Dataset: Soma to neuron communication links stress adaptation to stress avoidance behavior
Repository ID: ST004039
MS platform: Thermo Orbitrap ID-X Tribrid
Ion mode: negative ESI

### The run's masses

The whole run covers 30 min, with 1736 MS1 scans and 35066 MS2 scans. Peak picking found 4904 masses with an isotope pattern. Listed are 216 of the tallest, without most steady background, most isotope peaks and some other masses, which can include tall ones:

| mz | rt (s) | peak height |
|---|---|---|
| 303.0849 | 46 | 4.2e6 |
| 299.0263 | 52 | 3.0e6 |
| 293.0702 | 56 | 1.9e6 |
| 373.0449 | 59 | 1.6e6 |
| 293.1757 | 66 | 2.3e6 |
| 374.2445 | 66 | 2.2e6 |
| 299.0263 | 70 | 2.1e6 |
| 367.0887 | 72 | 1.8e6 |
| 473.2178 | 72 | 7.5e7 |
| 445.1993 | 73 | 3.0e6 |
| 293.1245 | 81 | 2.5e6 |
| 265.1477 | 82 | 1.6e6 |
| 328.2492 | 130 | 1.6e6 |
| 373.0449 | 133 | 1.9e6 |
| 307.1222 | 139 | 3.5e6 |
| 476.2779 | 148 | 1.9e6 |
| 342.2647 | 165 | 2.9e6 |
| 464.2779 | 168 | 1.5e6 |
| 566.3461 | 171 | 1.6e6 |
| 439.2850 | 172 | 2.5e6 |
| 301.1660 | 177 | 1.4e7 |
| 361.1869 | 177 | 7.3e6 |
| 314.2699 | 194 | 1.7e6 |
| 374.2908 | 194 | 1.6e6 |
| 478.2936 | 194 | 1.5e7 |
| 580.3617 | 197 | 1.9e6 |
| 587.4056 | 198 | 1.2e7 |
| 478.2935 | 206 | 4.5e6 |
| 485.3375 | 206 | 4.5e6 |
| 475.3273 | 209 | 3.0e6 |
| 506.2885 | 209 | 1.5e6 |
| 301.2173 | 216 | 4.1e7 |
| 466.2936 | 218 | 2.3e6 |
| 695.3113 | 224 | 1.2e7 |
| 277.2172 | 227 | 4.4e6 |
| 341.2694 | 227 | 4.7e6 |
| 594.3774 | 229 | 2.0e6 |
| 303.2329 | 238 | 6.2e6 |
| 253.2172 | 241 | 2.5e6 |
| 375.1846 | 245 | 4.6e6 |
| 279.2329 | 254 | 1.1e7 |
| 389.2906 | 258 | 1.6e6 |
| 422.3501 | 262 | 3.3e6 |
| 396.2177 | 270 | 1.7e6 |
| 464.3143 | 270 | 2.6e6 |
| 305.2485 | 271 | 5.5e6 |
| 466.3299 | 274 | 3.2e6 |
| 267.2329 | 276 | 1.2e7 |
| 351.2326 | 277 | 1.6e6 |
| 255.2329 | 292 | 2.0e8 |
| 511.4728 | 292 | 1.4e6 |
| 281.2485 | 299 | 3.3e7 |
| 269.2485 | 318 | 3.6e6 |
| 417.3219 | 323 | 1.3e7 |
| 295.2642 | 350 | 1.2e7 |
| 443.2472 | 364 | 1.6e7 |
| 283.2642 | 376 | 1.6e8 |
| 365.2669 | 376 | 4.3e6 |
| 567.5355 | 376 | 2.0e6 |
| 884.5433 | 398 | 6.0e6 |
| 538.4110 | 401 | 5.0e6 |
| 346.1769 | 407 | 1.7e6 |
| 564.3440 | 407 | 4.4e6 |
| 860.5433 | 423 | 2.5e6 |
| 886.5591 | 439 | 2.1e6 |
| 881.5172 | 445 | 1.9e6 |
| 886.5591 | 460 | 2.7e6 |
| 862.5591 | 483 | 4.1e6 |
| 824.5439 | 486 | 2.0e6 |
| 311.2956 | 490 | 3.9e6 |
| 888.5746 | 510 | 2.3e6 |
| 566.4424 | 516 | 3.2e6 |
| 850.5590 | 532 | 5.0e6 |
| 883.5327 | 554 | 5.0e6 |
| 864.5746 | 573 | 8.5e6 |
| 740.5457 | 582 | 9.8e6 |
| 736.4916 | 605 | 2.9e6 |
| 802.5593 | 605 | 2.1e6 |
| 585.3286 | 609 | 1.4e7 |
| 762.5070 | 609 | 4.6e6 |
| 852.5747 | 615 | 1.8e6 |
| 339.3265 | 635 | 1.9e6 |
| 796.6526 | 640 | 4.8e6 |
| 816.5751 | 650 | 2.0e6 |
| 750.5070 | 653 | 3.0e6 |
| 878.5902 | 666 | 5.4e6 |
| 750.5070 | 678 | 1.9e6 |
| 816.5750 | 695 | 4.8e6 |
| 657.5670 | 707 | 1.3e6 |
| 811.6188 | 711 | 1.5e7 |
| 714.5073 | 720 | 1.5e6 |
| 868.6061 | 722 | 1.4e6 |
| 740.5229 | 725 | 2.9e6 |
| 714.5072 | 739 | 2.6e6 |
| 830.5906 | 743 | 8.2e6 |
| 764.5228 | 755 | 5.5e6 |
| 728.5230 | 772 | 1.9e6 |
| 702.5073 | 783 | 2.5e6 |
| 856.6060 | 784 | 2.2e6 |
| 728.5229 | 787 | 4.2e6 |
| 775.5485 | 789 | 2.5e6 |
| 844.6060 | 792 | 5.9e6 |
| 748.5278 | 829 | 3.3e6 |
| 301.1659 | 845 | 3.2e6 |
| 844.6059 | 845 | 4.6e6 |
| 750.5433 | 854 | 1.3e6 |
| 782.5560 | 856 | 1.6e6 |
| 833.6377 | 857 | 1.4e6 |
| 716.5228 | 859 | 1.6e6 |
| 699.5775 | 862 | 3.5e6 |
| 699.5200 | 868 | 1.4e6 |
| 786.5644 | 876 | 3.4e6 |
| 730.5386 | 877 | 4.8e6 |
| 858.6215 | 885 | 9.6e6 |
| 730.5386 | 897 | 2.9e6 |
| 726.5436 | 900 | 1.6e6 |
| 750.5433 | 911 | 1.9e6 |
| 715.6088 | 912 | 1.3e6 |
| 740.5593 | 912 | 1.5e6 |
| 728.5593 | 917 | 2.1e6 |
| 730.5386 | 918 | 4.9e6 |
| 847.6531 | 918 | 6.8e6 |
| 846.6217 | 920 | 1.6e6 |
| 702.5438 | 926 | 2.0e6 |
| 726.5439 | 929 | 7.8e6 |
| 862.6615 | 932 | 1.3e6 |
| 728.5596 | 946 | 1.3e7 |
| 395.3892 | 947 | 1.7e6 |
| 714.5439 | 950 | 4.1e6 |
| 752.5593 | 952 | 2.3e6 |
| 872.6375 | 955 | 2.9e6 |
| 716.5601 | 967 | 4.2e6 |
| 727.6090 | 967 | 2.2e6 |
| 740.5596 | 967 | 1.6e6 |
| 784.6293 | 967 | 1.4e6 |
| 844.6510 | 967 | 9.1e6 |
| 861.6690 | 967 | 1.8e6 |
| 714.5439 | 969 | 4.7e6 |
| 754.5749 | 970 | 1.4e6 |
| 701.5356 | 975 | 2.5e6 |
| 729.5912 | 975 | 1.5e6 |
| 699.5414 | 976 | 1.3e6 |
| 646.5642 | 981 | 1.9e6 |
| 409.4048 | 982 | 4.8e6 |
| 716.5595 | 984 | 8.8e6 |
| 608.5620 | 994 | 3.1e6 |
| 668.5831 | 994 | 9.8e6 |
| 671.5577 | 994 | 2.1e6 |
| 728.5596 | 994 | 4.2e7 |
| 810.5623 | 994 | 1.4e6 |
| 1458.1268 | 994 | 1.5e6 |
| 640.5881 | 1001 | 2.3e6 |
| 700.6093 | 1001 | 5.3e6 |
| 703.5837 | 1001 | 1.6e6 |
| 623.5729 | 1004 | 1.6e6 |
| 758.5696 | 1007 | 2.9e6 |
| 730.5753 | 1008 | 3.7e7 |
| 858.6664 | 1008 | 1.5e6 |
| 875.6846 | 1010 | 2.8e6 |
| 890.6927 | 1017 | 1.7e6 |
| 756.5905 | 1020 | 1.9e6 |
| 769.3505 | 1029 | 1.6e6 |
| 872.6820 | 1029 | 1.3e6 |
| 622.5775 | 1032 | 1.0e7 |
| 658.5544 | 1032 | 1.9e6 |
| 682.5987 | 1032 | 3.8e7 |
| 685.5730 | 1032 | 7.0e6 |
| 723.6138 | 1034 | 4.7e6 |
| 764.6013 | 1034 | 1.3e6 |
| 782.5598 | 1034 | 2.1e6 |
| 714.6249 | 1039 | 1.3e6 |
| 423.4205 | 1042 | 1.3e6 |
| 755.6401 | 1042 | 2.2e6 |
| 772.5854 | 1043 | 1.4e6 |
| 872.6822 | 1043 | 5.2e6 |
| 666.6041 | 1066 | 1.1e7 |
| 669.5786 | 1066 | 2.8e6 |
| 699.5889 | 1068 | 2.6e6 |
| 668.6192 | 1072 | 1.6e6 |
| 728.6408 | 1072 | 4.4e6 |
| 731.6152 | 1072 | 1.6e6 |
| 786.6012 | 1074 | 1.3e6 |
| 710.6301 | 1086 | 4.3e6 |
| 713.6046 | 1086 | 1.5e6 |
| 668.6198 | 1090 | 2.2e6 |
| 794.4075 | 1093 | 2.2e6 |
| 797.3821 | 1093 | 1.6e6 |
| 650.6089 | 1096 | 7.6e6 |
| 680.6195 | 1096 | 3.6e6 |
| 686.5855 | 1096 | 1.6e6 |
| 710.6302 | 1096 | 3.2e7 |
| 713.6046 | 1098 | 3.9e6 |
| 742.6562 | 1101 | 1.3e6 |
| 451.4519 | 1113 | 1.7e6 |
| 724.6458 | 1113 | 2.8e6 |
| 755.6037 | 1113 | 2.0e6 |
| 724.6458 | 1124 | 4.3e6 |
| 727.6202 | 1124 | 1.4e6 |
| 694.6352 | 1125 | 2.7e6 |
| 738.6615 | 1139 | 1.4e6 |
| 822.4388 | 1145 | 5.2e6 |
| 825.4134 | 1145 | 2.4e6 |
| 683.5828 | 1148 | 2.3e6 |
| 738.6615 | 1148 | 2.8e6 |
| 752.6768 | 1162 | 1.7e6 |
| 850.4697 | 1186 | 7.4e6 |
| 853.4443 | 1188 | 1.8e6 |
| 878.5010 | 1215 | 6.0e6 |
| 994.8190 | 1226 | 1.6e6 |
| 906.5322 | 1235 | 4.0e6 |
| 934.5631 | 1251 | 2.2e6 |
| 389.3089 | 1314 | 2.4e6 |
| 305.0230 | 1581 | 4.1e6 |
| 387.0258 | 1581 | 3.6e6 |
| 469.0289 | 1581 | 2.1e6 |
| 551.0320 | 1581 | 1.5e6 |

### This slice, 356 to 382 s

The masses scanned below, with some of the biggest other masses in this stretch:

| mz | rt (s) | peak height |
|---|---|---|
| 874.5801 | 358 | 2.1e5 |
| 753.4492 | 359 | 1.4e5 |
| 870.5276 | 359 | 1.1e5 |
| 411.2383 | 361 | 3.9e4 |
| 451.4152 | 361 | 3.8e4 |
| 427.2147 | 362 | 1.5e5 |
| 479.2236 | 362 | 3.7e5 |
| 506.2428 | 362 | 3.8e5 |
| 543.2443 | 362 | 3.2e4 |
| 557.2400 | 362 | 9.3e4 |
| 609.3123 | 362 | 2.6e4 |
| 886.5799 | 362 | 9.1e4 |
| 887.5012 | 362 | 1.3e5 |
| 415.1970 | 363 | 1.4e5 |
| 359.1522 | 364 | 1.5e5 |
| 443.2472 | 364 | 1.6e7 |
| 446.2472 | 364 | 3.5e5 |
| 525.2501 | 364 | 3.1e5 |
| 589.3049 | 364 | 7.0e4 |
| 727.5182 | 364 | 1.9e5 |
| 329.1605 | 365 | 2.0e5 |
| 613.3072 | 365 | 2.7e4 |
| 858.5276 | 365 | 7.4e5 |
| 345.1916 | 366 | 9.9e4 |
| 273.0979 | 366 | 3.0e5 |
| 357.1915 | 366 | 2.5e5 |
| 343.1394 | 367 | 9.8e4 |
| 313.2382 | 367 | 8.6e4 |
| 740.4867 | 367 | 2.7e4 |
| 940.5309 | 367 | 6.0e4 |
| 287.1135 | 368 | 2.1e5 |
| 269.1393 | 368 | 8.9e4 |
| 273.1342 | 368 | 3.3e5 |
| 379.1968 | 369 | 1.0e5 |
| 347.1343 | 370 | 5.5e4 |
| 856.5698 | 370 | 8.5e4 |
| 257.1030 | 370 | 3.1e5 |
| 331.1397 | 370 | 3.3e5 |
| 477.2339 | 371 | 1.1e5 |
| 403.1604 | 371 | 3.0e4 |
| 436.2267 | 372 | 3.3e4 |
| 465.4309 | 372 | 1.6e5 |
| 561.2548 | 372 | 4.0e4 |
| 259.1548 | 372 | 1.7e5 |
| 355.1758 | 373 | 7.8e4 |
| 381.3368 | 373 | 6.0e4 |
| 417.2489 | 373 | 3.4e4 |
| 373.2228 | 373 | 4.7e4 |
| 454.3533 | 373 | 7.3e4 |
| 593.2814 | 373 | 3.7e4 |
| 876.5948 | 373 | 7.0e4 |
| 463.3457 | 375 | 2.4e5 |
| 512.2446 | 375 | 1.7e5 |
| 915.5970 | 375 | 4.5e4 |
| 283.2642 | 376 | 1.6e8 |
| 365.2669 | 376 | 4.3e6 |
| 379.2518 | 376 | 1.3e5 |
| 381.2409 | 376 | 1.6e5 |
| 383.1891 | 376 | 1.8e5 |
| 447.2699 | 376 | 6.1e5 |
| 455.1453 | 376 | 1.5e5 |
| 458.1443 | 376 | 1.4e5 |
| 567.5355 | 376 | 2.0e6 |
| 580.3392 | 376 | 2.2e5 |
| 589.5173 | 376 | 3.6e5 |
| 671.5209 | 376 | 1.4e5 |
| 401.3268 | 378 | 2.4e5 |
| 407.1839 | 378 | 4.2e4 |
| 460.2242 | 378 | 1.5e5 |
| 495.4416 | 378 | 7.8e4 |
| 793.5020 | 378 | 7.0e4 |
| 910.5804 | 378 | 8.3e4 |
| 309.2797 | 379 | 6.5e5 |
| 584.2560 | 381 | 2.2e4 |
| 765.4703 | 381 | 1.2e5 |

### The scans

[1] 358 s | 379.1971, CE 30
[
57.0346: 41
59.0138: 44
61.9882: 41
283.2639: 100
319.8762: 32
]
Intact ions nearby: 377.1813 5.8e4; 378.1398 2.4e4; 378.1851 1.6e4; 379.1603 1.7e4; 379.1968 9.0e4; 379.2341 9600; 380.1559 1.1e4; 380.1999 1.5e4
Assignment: Ion formula probably C17H31O9-. Another ion of the same compound would help confirm this. Much of the strong signal is not assigned to this ion.

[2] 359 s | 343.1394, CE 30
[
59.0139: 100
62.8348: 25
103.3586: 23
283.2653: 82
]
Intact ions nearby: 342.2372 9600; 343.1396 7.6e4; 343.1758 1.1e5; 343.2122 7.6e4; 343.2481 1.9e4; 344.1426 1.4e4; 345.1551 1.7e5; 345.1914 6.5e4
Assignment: Ion formula probably C16H23O8-. This scan alone may not settle the call. Much of the strong signal is not assigned to this ion. The spectrum may be mixed.

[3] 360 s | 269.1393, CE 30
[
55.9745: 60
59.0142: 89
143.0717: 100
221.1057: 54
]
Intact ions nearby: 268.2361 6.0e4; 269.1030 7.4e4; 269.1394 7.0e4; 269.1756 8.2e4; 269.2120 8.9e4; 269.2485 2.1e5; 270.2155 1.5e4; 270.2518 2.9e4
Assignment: Ion formula C14H21O5-; adduct and structure open.
Annotated peaks:
  59.0142: C2H3O2-
  143.0717: C7H11O3-

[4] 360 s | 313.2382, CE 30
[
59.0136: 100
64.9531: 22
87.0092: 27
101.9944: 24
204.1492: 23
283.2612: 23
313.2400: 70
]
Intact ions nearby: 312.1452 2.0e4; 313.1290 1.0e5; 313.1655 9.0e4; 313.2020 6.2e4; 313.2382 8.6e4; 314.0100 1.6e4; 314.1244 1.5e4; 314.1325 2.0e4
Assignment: Ion formula C18H33O4-; adduct and structure open.
Annotated peaks:
  59.0136: C2H3O2-
  87.0092: C3H3O3-
  313.2400: C18H33O4- precursor

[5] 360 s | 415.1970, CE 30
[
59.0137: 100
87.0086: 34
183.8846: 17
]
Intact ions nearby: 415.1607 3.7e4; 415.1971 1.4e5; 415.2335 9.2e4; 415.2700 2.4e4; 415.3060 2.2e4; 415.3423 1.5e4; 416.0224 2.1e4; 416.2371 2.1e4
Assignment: Ion formula C20H31O9-; adduct and structure open.
Annotated peaks:
  59.0137: C2H3O2-
  87.0086: C3H3O3-

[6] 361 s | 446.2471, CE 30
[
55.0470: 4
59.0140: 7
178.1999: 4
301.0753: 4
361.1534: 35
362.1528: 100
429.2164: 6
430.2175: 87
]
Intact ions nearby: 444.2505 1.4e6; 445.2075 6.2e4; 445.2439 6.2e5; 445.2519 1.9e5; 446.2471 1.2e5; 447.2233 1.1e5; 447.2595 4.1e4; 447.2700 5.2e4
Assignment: Ion formula probably C22H37O9-. What was isolated is the M+1 isotope of that ion.

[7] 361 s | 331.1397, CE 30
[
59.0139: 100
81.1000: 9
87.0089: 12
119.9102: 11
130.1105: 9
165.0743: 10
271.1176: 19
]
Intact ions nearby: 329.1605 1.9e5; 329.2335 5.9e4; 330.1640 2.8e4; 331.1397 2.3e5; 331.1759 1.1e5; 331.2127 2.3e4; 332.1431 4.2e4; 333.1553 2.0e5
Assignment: Ion formula C15H23O8-; adduct and structure open.
Annotated peaks:
  59.0139: C2H3O2-
  87.0089: C3H3O3-

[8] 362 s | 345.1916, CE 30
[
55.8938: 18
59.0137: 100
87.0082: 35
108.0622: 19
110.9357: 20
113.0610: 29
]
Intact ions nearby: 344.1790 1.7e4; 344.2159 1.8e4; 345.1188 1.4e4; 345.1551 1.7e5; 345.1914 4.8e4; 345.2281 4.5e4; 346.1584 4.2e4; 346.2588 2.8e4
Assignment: Ion formula C17H29O7-; adduct and structure open.
Annotated peaks:
  59.0137: C2H3O2-
  87.0082: C3H3O3-
  113.0610: C6H9O2-

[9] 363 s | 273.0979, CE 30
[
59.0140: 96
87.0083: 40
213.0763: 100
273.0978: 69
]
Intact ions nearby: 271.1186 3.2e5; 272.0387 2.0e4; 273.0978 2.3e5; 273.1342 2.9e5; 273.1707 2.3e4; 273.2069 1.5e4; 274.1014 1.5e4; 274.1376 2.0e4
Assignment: Ion formula C12H17O7-; adduct and structure open.
Annotated peaks:
  59.0140: C2H3O2-
  87.0083: C3H3O3-
  213.0763: C10H13O5-
  273.0978: C12H17O7- precursor

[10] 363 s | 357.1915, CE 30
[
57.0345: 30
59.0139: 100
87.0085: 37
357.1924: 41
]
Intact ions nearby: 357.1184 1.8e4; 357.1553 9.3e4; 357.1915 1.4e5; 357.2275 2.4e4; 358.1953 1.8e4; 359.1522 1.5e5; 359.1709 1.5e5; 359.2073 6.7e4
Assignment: Ion formula C18H29O7-; adduct and structure open.
Annotated peaks:
  57.0345: C3H5O-
  59.0139: C2H3O2-
  87.0085: C3H3O3-
  357.1924: C18H29O7- precursor

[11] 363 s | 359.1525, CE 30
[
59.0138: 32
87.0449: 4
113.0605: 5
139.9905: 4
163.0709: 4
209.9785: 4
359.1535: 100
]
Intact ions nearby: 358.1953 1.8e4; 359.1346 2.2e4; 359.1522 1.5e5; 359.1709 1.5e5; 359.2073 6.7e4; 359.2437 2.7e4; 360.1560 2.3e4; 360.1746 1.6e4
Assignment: Ion formula probably C17H25O8-. What was isolated is the M+2 isotope of that ion. The spectrum may be mixed.

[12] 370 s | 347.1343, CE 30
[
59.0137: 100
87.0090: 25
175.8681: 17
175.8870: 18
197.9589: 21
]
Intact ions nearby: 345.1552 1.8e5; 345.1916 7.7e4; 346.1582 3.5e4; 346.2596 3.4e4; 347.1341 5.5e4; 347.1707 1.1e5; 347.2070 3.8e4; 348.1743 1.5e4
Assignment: Ion formula C15H23O9-; adduct and structure open.
Annotated peaks:
  59.0137: C2H3O2-
  87.0090: C3H3O3-

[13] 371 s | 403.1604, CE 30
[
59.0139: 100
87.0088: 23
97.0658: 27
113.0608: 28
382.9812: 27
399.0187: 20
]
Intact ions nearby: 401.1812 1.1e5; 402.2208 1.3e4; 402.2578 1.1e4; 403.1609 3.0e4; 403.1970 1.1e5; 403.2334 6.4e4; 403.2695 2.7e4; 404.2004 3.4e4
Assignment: Ion formula probably C18H27O10-. The spectrum may be mixed.
Annotated peaks:
  59.0139: C2H3O2-
  87.0088: C3H3O3-
  97.0658: C6H9O-
  113.0608: C6H9O2-

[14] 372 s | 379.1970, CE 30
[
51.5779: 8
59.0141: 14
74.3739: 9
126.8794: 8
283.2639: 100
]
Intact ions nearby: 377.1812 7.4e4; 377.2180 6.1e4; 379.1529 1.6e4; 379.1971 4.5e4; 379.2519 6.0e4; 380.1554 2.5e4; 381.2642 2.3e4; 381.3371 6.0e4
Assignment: Ion formula C17H31O9-; adduct and structure open. Another ion of the same compound would help confirm this. Much of the strong signal is not assigned to this ion. The spectrum may be mixed.

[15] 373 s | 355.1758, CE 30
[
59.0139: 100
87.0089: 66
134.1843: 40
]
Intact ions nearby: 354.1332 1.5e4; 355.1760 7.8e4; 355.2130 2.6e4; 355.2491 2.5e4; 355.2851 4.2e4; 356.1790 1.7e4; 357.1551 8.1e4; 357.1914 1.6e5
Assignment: Ion formula probably C18H27O7-. The spectrum may be mixed.
Annotated peaks:
  59.0139: C2H3O2-
  87.0089: C3H3O3-

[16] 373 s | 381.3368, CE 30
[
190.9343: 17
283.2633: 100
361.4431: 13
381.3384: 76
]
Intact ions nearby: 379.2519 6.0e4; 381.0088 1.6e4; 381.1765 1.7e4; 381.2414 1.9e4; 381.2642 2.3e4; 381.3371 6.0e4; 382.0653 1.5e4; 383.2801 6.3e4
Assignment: Ion C24H45O3-, likely [M-H]- of C24H46O3; structure open. The spectrum may be mixed.
Annotated peaks:
  283.2633: C18H35O2-
  381.3384: C24H45O3- precursor

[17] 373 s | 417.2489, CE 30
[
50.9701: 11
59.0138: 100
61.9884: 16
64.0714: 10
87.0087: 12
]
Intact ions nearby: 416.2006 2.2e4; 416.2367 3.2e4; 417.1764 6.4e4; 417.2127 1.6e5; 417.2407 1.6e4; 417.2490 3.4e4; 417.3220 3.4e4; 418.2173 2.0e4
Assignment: Ion formula probably C21H37O8-. The spectrum may be mixed.
Annotated peaks:
  59.0138: C2H3O2-
  87.0087: C3H3O3-

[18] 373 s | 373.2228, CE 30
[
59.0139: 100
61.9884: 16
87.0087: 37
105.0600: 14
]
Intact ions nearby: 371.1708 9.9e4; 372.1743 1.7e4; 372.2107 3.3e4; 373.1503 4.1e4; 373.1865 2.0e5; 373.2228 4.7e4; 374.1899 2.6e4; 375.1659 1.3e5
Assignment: Ion formula probably C19H33O7-. This scan alone may not settle the call. The spectrum may be mixed.
Annotated peaks:
  59.0139: C2H3O2-
  87.0087: C3H3O3-

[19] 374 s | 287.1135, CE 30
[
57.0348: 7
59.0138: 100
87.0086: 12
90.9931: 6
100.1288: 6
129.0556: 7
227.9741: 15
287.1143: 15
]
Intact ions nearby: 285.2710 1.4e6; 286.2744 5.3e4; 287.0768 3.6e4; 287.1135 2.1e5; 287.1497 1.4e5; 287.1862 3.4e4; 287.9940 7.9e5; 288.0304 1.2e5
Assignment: Ion formula probably C13H19O7-. The spectrum may be mixed.
Annotated peaks:
  57.0348: C3H5O-
  59.0138: C2H3O2-
  87.0086: C3H3O3-
  129.0556: C6H9O3-
  287.1143: C13H19O7- precursor

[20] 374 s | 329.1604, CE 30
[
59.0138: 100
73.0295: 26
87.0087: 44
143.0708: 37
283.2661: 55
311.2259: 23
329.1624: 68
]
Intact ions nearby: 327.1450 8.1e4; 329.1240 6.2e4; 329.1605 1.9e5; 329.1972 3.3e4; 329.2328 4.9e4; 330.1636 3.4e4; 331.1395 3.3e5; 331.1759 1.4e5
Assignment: Ion formula probably C16H25O7-. This scan alone may not settle the call.
Annotated peaks:
  59.0138: C2H3O2-
  73.0295: C3H5O2-
  87.0087: C3H3O3-
  143.0708: C7H11O3-
  329.1624: C16H25O7- precursor

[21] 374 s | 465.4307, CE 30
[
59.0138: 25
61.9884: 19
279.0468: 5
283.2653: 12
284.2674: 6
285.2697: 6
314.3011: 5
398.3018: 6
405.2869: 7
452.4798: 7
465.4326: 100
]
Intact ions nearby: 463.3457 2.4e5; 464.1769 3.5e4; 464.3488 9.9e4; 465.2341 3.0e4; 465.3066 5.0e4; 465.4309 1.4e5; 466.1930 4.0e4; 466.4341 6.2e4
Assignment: Ion formula probably C30H57O3-.

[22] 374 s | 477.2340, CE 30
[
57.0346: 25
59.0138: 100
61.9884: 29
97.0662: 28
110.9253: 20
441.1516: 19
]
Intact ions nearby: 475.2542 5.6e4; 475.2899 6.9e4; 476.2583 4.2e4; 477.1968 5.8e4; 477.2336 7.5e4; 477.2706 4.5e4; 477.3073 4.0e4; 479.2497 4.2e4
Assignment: Ion formula C22H37O11-; adduct and structure open. This scan alone may not settle the call. The spectrum may be mixed.
Annotated peaks:
  57.0346: C3H5O-
  59.0138: C2H3O2-
  97.0662: C6H9O-

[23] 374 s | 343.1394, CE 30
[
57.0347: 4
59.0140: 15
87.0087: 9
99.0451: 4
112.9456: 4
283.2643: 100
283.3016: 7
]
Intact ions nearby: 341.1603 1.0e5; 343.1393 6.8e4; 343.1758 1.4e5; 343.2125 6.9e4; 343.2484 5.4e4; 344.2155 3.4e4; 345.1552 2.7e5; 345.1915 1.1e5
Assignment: Ion formula probably C16H23O8-. This scan alone may not settle the call. Much of the strong signal is not assigned to this ion. The spectrum may be mixed.

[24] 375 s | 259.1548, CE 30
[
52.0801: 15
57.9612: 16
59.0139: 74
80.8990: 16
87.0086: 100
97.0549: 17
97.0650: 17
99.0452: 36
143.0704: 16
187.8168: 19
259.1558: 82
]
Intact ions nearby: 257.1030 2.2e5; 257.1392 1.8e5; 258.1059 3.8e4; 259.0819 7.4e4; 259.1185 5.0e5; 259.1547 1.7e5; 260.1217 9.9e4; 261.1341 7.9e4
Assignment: Ion formula C13H23O5-; adduct and structure open. This scan alone may not settle the call. The spectrum may be mixed.
Annotated peaks:
  59.0139: C2H3O2-
  87.0086: C3H3O3-
  97.0650: C6H9O-
  99.0452: C5H7O2-
  259.1558: C13H23O5- precursor

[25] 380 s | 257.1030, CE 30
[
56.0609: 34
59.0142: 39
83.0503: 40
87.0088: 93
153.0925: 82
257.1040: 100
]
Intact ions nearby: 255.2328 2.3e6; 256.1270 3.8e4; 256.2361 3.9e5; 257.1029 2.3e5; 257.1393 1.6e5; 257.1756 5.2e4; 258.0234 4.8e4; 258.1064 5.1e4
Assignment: Ion formula C12H17O6-; adduct and structure open.
Annotated peaks:
  59.0142: C2H3O2-
  83.0503: C5H7O-
  87.0088: C3H3O3-
  153.0925: C9H13O2-
  257.1040: C12H17O6- precursor

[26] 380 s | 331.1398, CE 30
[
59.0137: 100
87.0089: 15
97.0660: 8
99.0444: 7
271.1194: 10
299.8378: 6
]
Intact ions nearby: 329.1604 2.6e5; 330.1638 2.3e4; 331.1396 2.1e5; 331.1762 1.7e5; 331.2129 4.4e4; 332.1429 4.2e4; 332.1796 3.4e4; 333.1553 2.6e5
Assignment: Ion formula C15H23O8-; adduct and structure open.
Annotated peaks:
  59.0137: C2H3O2-
  87.0089: C3H3O3-
  97.0660: C6H9O-
  99.0444: C5H7O2-
  271.1194: C13H19O6-

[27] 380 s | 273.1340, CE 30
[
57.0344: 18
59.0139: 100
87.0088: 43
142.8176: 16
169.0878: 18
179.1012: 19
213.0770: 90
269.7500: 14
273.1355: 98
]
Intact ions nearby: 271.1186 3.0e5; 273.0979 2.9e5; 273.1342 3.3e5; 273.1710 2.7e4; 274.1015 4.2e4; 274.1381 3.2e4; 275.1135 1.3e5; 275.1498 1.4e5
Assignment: Ion formula C13H21O6-; adduct and structure open.
Annotated peaks:
  57.0344: C3H5O-
  59.0139: C2H3O2-
  87.0088: C3H3O3-
  169.0878: C9H13O3-
  213.0770: C10H13O5-
  273.1355: C13H21O6- precursor

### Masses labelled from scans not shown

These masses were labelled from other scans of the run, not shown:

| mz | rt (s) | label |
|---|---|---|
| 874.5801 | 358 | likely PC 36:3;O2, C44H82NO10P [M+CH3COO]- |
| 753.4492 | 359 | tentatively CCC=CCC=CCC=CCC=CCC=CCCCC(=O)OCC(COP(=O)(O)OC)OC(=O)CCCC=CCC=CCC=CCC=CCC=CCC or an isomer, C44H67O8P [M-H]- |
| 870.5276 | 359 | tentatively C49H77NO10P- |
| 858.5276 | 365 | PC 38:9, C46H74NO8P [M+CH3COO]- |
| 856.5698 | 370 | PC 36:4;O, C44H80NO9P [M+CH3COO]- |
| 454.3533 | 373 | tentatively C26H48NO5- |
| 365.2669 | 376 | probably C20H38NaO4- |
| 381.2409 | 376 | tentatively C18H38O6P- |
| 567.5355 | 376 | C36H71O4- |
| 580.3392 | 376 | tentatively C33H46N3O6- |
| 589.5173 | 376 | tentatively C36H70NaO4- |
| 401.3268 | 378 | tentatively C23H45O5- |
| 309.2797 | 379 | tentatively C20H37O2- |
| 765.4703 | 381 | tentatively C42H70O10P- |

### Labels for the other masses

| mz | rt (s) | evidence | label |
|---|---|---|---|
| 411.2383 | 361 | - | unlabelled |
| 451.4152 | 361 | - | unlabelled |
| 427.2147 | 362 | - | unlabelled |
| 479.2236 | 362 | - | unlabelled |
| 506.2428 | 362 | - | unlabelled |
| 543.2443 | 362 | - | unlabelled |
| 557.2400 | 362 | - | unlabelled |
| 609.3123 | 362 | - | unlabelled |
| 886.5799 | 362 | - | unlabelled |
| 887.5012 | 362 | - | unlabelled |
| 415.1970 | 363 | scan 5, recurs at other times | C20H31O9- (perhaps background, or a peak's tail) |
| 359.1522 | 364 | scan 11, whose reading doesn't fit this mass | unlabelled |
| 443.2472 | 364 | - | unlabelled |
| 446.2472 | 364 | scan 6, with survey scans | probably an isotope peak of 443.2472 |
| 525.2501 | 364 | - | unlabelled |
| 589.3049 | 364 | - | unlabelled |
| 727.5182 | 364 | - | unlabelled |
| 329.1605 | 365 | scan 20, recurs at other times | tentatively C16H25O7- (perhaps background, or a peak's tail) |
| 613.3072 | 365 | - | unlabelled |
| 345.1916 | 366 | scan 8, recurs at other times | C17H29O7- (perhaps background, or a peak's tail) |
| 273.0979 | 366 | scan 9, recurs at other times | C12H17O7- (perhaps background, or a peak's tail) |
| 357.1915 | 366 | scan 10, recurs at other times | C18H29O7- (perhaps background, or a peak's tail) |
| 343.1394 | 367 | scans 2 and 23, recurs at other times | tentatively C16H23O8- (the spectrum may be mixed) (perhaps background, or a peak's tail) |
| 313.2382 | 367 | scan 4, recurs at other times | C18H33O4- (perhaps background, or a peak's tail) |
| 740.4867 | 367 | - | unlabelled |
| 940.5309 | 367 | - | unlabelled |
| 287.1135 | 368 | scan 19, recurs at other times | tentatively C13H19O7- (the spectrum may be mixed) (perhaps background, or a peak's tail) |
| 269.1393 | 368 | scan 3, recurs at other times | C14H21O5- (perhaps background, or a peak's tail) |
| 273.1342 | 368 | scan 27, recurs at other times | C13H21O6- (perhaps background, or a peak's tail) |
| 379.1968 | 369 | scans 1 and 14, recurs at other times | tentatively C17H31O9- (the spectrum may be mixed) (perhaps background, or a peak's tail) |
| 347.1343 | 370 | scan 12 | C15H23O9- |
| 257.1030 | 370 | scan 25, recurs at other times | C12H17O6- (perhaps background, or a peak's tail) |
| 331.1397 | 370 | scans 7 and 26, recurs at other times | C15H23O8- (perhaps background, or a peak's tail) |
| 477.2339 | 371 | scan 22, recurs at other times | probably C22H37O11- (the spectrum may be mixed) (perhaps background, or a peak's tail) |
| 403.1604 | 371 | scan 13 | tentatively C18H27O10- (the spectrum may be mixed) |
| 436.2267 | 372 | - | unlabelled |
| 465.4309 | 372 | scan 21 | tentatively C30H57O3- |
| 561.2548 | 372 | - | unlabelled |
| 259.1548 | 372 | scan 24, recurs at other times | probably C13H23O5- (the spectrum may be mixed) (perhaps background, or a peak's tail) |
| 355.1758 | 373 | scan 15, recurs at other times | tentatively C18H27O7- (the spectrum may be mixed) (perhaps background, or a peak's tail) |
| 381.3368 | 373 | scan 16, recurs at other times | probably C24H46O3 [M-H]- (the spectrum may be mixed) (perhaps background, or a peak's tail) |
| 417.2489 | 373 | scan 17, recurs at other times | tentatively C21H37O8- (the spectrum may be mixed) (perhaps background, or a peak's tail) |
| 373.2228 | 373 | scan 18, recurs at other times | tentatively C19H33O7- (the spectrum may be mixed) (perhaps background, or a peak's tail) |
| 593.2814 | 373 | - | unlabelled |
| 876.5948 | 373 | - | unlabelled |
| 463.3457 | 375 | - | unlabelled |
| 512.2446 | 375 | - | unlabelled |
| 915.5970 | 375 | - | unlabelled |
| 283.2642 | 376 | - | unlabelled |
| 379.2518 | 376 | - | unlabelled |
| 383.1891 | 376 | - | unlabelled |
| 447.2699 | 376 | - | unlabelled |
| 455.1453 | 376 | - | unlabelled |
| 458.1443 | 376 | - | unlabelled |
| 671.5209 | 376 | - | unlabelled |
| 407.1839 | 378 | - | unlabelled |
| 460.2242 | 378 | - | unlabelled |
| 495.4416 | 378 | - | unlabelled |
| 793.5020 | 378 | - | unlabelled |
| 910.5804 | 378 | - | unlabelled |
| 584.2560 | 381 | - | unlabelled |